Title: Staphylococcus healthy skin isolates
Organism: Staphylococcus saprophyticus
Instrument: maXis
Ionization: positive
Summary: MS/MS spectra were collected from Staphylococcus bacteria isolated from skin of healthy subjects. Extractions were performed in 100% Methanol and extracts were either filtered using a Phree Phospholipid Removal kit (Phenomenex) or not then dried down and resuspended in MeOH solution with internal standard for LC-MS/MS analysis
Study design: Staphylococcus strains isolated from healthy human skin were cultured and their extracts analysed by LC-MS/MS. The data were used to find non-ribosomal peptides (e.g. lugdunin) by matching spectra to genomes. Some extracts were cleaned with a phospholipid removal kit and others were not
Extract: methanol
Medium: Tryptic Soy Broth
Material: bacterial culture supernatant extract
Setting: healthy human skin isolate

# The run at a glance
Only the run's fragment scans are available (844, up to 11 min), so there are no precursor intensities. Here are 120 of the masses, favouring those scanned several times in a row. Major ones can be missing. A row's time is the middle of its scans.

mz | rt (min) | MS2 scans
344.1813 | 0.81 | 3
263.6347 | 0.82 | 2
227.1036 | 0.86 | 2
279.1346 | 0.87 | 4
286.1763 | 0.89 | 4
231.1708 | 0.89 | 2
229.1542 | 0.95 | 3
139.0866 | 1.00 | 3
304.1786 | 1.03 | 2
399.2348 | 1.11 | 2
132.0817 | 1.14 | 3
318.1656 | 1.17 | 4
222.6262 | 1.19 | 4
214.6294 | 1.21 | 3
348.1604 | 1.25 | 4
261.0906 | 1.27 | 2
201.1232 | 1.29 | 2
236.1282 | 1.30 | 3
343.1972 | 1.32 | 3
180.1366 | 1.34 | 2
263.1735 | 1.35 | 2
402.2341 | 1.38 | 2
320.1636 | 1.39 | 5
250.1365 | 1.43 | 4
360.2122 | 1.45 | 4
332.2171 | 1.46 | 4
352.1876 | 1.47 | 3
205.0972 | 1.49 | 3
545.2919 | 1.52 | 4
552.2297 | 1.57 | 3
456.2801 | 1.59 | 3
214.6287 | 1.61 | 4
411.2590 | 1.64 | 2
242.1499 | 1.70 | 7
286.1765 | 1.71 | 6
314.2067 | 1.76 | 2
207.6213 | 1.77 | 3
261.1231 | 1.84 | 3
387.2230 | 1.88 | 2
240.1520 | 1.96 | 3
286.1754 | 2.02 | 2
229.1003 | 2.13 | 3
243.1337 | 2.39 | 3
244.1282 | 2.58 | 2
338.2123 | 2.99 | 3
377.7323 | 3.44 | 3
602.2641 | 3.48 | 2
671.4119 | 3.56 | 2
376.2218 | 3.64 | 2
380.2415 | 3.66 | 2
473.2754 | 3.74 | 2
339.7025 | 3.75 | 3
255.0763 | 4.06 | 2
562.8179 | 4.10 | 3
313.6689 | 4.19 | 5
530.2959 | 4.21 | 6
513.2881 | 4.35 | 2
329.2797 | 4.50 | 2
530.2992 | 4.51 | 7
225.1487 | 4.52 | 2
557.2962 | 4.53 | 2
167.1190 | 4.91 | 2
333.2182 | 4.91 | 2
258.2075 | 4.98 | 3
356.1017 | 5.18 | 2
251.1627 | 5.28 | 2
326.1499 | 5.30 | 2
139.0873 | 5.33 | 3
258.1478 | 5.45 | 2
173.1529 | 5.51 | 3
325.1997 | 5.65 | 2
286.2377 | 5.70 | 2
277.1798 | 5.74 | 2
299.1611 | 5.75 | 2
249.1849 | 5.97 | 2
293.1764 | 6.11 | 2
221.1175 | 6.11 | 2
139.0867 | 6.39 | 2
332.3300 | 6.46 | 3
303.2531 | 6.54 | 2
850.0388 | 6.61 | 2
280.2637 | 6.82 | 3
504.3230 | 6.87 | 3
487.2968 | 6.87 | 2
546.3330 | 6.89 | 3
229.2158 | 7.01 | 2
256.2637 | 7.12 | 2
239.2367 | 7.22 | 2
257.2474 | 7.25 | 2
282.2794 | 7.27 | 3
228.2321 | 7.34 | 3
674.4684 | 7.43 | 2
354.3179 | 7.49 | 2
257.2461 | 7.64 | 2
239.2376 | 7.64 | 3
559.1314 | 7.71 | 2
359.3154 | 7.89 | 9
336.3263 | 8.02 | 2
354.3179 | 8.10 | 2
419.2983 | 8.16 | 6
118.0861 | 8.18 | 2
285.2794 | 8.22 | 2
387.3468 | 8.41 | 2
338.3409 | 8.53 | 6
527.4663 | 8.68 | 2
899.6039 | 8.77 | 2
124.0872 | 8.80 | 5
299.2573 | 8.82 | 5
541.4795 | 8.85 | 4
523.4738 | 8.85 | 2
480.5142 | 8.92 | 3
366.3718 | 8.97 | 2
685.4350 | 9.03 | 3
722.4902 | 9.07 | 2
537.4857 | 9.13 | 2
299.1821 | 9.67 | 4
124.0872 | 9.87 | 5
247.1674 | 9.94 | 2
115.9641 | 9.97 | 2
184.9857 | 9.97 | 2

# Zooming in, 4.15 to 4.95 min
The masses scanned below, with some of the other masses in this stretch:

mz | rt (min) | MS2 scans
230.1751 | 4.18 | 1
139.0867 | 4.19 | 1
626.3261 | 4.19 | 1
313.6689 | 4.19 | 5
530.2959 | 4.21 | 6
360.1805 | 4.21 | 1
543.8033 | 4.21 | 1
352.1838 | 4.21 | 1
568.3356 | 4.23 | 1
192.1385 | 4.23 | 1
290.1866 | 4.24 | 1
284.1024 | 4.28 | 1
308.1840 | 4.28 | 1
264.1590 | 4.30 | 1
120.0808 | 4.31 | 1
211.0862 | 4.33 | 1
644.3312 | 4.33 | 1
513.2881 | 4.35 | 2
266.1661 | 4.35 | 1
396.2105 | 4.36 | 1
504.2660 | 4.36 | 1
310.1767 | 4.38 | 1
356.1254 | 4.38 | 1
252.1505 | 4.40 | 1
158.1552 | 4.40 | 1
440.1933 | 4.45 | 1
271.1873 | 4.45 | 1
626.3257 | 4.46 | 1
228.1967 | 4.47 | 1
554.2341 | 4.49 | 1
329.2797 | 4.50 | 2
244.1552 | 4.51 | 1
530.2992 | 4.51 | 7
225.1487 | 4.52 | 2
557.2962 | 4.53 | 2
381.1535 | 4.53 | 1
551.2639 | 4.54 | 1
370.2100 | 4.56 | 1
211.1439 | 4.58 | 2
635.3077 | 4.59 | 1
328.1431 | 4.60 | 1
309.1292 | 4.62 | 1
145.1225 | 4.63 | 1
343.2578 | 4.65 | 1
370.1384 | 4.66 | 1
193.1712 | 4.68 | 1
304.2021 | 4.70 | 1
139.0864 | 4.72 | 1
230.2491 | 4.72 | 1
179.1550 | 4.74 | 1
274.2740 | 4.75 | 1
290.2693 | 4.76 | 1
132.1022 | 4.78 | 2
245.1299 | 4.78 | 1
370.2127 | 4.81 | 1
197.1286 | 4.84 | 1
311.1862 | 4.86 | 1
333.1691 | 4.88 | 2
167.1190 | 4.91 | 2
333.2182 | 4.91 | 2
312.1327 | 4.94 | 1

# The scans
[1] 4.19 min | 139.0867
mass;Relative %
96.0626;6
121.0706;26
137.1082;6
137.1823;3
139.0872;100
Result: Best ion formula, uncertain: C7H11N2O+.

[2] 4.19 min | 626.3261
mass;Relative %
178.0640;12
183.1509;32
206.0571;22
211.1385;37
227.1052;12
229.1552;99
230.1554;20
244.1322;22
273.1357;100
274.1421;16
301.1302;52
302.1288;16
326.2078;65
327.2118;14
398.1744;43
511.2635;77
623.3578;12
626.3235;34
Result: C31H44N7O7+; most likely C31H43N7O7 as [M+H]+. No structure assigned. Likely class: Carboxylic acids and derivatives. This scan alone may not settle the call.
Peak formulas, by exact mass:
m/z 178.0640 C13H8N+
m/z 183.1509 C10H19N2O+
m/z 211.1385 C6H19N4O4+
m/z 229.1552 C11H21N2O3+
m/z 230.1554 C15H20NO+
m/z 302.1288 C19H16N3O+
m/z 626.3235 precursor

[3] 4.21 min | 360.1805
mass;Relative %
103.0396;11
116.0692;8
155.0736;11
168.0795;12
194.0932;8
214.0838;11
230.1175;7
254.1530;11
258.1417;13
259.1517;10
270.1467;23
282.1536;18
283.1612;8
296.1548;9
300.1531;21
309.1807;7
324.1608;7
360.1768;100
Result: Best ion formula, uncertain: C20H26NO5+.
Peak formulas, by exact mass:
m/z 103.0396 C4H7O3+
m/z 116.0692 C5H10NO2+
m/z 168.0795 C12H10N+
m/z 230.1175 C14H16NO2+
m/z 254.1530 C17H20NO+
m/z 270.1467 C17H20NO2+ loss of C3H6O3
m/z 324.1608 C20H22NO3+ loss of 2 H2O
m/z 360.1768 precursor

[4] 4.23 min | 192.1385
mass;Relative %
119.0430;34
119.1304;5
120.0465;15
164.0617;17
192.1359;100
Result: The ion is C12H18NO+. This scan alone may not settle the call.

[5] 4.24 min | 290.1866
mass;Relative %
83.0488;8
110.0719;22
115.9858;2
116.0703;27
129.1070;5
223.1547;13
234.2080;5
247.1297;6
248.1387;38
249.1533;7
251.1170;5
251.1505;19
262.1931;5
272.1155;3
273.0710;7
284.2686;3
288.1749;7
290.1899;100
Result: Neutral losses: CO to 262.1931, C3H6 to 248.1387. Small ions: 116.0703 C5H10NO2+. Ranked ion formulas (unconfirmed): C14H29NO3P+ 0.47. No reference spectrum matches.

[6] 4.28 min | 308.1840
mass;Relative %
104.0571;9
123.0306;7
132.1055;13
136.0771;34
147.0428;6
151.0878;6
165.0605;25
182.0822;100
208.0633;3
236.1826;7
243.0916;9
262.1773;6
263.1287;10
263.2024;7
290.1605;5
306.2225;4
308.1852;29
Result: [M+H]+ of C17H25NO4; a weak lead is Tyr-C8:0, CCCCCCCC(=O)NC(Cc1ccc(O)cc1)C(=O)O or something close to it. Likely class: Carboxylic acids and derivatives.
Peak formulas, by exact mass:
m/z 136.0771 C8H10NO+
m/z 147.0428 C9H7O2+
m/z 182.0822 C9H12NO3+
m/z 262.1773 C16H24NO2+ loss of CH2O2
m/z 263.1287 C15H19O4+ loss of C2H7N
m/z 308.1852 precursor
Chance of each structure for C17H25NO4 [M+H]+:
Tyr-C8:0, CCCCCCCC(=O)NC(Cc1ccc(O)cc1)C(=O)O (0.24)
something else (0.76)

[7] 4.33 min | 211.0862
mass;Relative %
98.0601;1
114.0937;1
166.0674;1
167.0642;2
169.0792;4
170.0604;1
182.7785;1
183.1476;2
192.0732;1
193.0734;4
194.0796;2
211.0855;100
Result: Best ion formula, uncertain: C13H11N2O+. This scan alone may not settle the call.

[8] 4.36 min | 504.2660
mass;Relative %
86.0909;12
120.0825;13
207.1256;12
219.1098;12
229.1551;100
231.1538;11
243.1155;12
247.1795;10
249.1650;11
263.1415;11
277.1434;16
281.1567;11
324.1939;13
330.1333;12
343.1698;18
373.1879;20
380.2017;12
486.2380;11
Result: Best ion formula, uncertain: C26H38N3O7+. This scan alone may not settle the call.
Peak formulas, by exact mass:
m/z 120.0825 C8H10N+
m/z 229.1551 C11H21N2O3+
m/z 247.1795 C15H23N2O+
m/z 249.1650 C19H21+
m/z 277.1434 C16H21O4+
m/z 281.1567 C12H25O7+
m/z 330.1333 C18H20NO5+
m/z 343.1698 C24H23O2+
m/z 380.2017 C20H30NO6+
Chance of each structure for C26H37N3O7 [M+H]+:
CCC(C)C(NC(=O)C1CCCN1C(=O)C(NC(=O)c1ccccc1OC(C)=O)C(C)CC)C(=O)O (0.10)
something else (0.90)

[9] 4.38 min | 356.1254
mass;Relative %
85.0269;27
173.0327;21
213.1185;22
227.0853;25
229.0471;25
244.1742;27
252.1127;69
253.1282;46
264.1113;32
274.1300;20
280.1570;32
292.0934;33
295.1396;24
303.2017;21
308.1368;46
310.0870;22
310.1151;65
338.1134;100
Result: Neutral losses: H2O to 338.1134, C2H6O to 310.0870, C5H7NO3 to 227.0853. Formula: undetermined. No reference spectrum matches.

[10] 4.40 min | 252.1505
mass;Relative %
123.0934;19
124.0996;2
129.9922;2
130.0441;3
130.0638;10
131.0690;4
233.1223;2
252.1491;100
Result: The ion is C16H18N3+. This scan alone may not settle the call.

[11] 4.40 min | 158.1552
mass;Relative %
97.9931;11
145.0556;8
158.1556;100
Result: Best ion formula, uncertain: C9H20NO+. This scan alone may not settle the call.

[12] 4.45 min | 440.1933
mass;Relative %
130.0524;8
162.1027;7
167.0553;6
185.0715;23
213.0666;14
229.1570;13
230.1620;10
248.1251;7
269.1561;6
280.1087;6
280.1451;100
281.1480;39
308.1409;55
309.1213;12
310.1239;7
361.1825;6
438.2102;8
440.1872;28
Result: C22H26N5O5+; most likely C22H25N5O5 as [M+H]+. No structure assigned. This scan alone may not settle the call.
Peak formulas, by exact mass:
m/z 162.1027 C9H12N3+
m/z 167.0553 C6H7N4O2+
m/z 185.0715 C11H9N2O+
m/z 213.0666 C12H9N2O2+
m/z 269.1561 C18H21O2+
m/z 280.1451 C17H18N3O+
m/z 308.1409 C18H18N3O2+
m/z 440.1872 precursor
Chance of each structure for C22H25N5O5 [M+H]+:
CC(C)CC(NC(=O)c1cc2c(cn1)[nH]c1ccccc12)C(=O)NC(CC(N)=O)C(=O)O (in silico) (0.13)
something else (0.87)

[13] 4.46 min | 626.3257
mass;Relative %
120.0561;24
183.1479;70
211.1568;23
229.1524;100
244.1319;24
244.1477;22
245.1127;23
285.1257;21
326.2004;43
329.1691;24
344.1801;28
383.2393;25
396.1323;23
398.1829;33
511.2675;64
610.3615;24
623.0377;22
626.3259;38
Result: C31H44N7O7+; most likely C31H43N7O7 as [M+H]+. No structure assigned. This scan alone may not settle the call.
Peak formulas, by exact mass:
m/z 120.0561 C6H6N3+
m/z 183.1479 C10H19N2O+
m/z 229.1524 C11H21N2O3+
m/z 396.1323 C19H18N5O5+
m/z 398.1829 C20H24N5O4+
m/z 626.3259 precursor

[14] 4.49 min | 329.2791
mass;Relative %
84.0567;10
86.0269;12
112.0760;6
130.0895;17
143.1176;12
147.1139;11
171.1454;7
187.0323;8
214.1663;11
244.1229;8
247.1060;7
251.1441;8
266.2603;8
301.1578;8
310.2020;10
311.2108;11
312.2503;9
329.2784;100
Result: Best ion formula, uncertain: C18H37N2O3+. This scan alone may not settle the call.

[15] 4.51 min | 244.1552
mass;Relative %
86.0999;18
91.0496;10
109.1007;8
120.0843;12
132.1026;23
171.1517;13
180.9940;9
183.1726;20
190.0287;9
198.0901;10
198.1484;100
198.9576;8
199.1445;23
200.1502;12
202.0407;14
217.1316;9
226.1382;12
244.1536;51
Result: Best ion formula, uncertain: C12H22NO4+.
Peak formulas, by exact mass:
m/z 109.1007 C8H13+
m/z 132.1026 C6H14NO2+
m/z 198.1484 C11H20NO2+ loss of CH2O2
m/z 244.1536 precursor

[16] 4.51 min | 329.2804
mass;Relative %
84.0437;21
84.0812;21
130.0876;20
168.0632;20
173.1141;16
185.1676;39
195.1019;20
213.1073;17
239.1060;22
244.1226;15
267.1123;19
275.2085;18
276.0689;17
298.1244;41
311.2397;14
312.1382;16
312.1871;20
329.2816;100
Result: Best ion formula, uncertain: C18H37N2O3+. This scan alone may not settle the call. Much of the strong signal is not assigned to this ion.

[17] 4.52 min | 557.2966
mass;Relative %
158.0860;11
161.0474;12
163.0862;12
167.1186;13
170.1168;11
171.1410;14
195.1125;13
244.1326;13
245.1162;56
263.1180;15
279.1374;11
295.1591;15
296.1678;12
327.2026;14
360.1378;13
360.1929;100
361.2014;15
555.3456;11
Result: C29H41N4O7+; most likely C29H40N4O7 as [M+H]+. No structure assigned. This scan alone may not settle the call.
Peak formulas, by exact mass:
m/z 163.0862 C9H11N2O+
m/z 167.1186 C9H15N2O+
m/z 170.1168 C9H16NO2+
m/z 195.1125 C10H15N2O2+
m/z 244.1326 C15H18NO2+
m/z 245.1162 C15H17O3+
m/z 263.1180 C17H15N2O+
m/z 279.1374 C19H19O2+
m/z 295.1591 C10H23N4O6+
m/z 296.1678 C12H26NO7+

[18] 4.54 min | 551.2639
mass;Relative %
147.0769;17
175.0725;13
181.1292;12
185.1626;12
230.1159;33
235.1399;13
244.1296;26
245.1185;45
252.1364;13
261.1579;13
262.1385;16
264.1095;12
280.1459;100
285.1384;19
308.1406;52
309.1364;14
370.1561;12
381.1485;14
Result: C28H35N6O6+; most likely C28H34N6O6 as [M+H]+. No structure assigned. This scan alone may not settle the call.
Peak formulas, by exact mass:
m/z 147.0769 C5H11N2O3+
m/z 181.1292 C5H17N4O3+
m/z 235.1399 C8H19N4O4+
m/z 244.1296 C10H18N3O4+
m/z 262.1385 C10H20N3O5+
m/z 264.1095 C11H14N5O3+
m/z 280.1459 C17H18N3O+
m/z 285.1384 C20H17N2+
m/z 370.1561 C23H20N3O2+

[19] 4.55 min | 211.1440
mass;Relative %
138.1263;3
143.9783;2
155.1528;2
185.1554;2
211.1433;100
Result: Best ion formula, uncertain: C11H19N2O2+.
Peak formulas, by exact mass:
m/z 138.1263 C9H16N+ loss of C2H3NO2
m/z 155.1528 C9H19N2+ loss of C2O2
m/z 211.1433 precursor
Chance of each structure for C11H18N2O2 [M+H]+:
Cyclo(proline-leucine), CC(C)CC1NC(=O)C2CCCN2C1=O (0.36)
something else (0.64)

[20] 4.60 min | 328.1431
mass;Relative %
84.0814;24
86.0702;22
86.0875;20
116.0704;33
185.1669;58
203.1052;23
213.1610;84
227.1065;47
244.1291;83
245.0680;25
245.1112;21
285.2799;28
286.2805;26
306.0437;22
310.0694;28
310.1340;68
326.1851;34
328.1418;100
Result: Neutral losses: H2O to 310.1340. Small ions: 116.0704 C5H10NO2+, 84.0814 C5H10N+. Possible markers: 84.0814 (lysine or pipecolate immonium). Formula: undetermined. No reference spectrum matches.

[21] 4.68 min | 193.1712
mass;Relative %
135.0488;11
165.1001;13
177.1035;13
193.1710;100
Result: Best ion formula, uncertain: C12H21N2+. This scan alone may not settle the call.

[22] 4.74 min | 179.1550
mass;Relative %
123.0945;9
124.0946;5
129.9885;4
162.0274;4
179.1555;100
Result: The ion is C11H19N2+. This scan alone may not settle the call.

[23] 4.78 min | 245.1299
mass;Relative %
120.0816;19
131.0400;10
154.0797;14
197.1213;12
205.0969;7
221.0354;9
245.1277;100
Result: Best ion formula, uncertain: C14H17N2O2+. This scan alone may not settle the call.

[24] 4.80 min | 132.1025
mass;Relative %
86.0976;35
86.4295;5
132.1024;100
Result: C6H14NO2+; most likely C6H13NO2 as [M+H]+. No structure assigned. Likely class: Carboxylic acids and derivatives. This scan alone may not settle the call.
Peak formulas, by exact mass:
m/z 86.0976 C5H12N+ loss of CH2O2
m/z 132.1024 precursor
Chance of each structure for C6H13NO2 [M+H]+:
Leucine, CC(C)CC(N)C(=O)O (0.17)
Isoleucine, CCC(C)C(N)C(=O)O (0.03)
something else (0.80)

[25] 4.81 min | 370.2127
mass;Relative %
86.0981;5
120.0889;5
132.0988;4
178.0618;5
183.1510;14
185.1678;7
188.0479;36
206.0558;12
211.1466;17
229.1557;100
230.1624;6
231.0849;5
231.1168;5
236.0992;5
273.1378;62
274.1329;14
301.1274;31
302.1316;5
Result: Ranked ion formulas (unconfirmed): C21H28N3O3+ 0.18. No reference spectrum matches.

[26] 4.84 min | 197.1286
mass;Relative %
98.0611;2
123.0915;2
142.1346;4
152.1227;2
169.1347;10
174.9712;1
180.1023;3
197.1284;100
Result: Best ion formula, uncertain: C10H17N2O2+.
Peak formulas, by exact mass:
m/z 98.0611 C5H8NO+ loss of C5H9NO
m/z 123.0915 C7H11N2+ loss of C3H6O2
m/z 169.1347 C9H17N2O+ loss of CO
m/z 180.1023 C10H14NO2+ loss of NH3
m/z 197.1284 precursor
Chance of each structure for C10H16N2O2 [M+H]+:
CCCC1NC(=O)C2CCCN2C1=O (0.12)
something else (0.88)

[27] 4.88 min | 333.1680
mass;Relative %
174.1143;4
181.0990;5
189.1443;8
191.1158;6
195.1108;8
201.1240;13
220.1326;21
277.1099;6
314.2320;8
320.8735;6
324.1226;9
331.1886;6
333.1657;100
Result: Best ion formula, uncertain: C17H26NaO5+. Another ion of the same compound would help confirm this.

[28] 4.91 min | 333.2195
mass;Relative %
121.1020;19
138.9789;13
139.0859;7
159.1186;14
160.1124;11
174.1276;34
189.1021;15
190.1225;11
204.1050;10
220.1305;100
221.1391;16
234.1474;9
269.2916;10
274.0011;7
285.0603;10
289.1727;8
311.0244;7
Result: Best ion formula, uncertain: C19H29N2O3+. This scan alone may not settle the call.
Peak formulas, by exact mass:
m/z 121.1020 C9H13+
m/z 139.0859 C7H11N2O+
m/z 160.1124 C11H14N+
m/z 174.1276 C12H16N+
m/z 189.1021 C11H13N2O+
m/z 190.1225 C12H16NO+
m/z 220.1305 C13H18NO2+
m/z 234.1474 C14H20NO2+ loss of C5H9NO

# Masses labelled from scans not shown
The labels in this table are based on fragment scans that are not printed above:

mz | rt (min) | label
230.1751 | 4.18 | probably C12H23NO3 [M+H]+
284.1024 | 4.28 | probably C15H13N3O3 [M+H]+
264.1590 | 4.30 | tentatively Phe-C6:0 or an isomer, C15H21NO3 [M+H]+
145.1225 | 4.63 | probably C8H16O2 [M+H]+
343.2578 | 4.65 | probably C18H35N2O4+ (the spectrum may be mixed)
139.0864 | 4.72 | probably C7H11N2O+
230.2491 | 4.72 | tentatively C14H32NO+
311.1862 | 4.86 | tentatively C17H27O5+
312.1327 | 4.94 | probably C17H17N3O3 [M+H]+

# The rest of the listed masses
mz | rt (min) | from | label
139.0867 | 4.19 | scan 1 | tentatively C7H11N2O+
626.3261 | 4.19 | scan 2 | probably C31H43N7O7 [M+H]+
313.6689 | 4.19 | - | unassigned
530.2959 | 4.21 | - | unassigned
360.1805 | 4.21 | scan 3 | tentatively C20H26NO5+
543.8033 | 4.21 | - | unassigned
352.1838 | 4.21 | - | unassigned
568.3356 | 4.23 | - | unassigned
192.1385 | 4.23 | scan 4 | probably C12H18NO+
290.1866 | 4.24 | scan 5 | unassigned
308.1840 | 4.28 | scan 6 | tentatively Tyr-C8:0 or an isomer, C17H25NO4 [M+H]+
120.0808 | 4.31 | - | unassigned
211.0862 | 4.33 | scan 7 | tentatively C13H11N2O+
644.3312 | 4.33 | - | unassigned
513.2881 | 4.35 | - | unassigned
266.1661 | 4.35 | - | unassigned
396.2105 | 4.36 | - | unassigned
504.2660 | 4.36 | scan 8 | tentatively C26H38N3O7+
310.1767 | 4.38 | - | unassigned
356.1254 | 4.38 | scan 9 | unassigned
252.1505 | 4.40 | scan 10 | probably C16H18N3+
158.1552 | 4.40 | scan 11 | tentatively C9H20NO+
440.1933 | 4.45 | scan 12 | probably C22H25N5O5 [M+H]+
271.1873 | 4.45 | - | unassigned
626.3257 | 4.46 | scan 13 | probably C31H43N7O7 [M+H]+
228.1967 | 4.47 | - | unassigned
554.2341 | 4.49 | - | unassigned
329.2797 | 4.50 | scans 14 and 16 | tentatively C18H37N2O3+
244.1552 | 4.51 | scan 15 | tentatively C12H22NO4+
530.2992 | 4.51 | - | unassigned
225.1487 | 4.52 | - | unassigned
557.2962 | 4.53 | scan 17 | probably C29H40N4O7 [M+H]+
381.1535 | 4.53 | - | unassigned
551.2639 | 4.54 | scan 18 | probably C28H34N6O6 [M+H]+
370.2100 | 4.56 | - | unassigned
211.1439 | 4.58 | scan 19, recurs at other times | tentatively C11H19N2O2+ (perhaps background, or a peak's tail)
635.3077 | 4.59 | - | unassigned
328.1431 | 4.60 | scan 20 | unassigned
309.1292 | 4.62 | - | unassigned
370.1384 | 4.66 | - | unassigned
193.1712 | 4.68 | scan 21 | tentatively C12H21N2+
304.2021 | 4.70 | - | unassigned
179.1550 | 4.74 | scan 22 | probably C11H19N2+
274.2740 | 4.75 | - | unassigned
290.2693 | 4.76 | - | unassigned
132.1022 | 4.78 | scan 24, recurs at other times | probably C6H13NO2 [M+H]+ (perhaps background, or a peak's tail)
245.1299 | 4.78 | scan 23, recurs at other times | tentatively C14H17N2O2+ (perhaps background, or a peak's tail)
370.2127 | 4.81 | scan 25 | unassigned
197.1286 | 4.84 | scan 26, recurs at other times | tentatively C10H17N2O2+ (perhaps background, or a peak's tail)
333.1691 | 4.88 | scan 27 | tentatively C17H26NaO5+
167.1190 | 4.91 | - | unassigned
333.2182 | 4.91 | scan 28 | tentatively C19H29N2O3+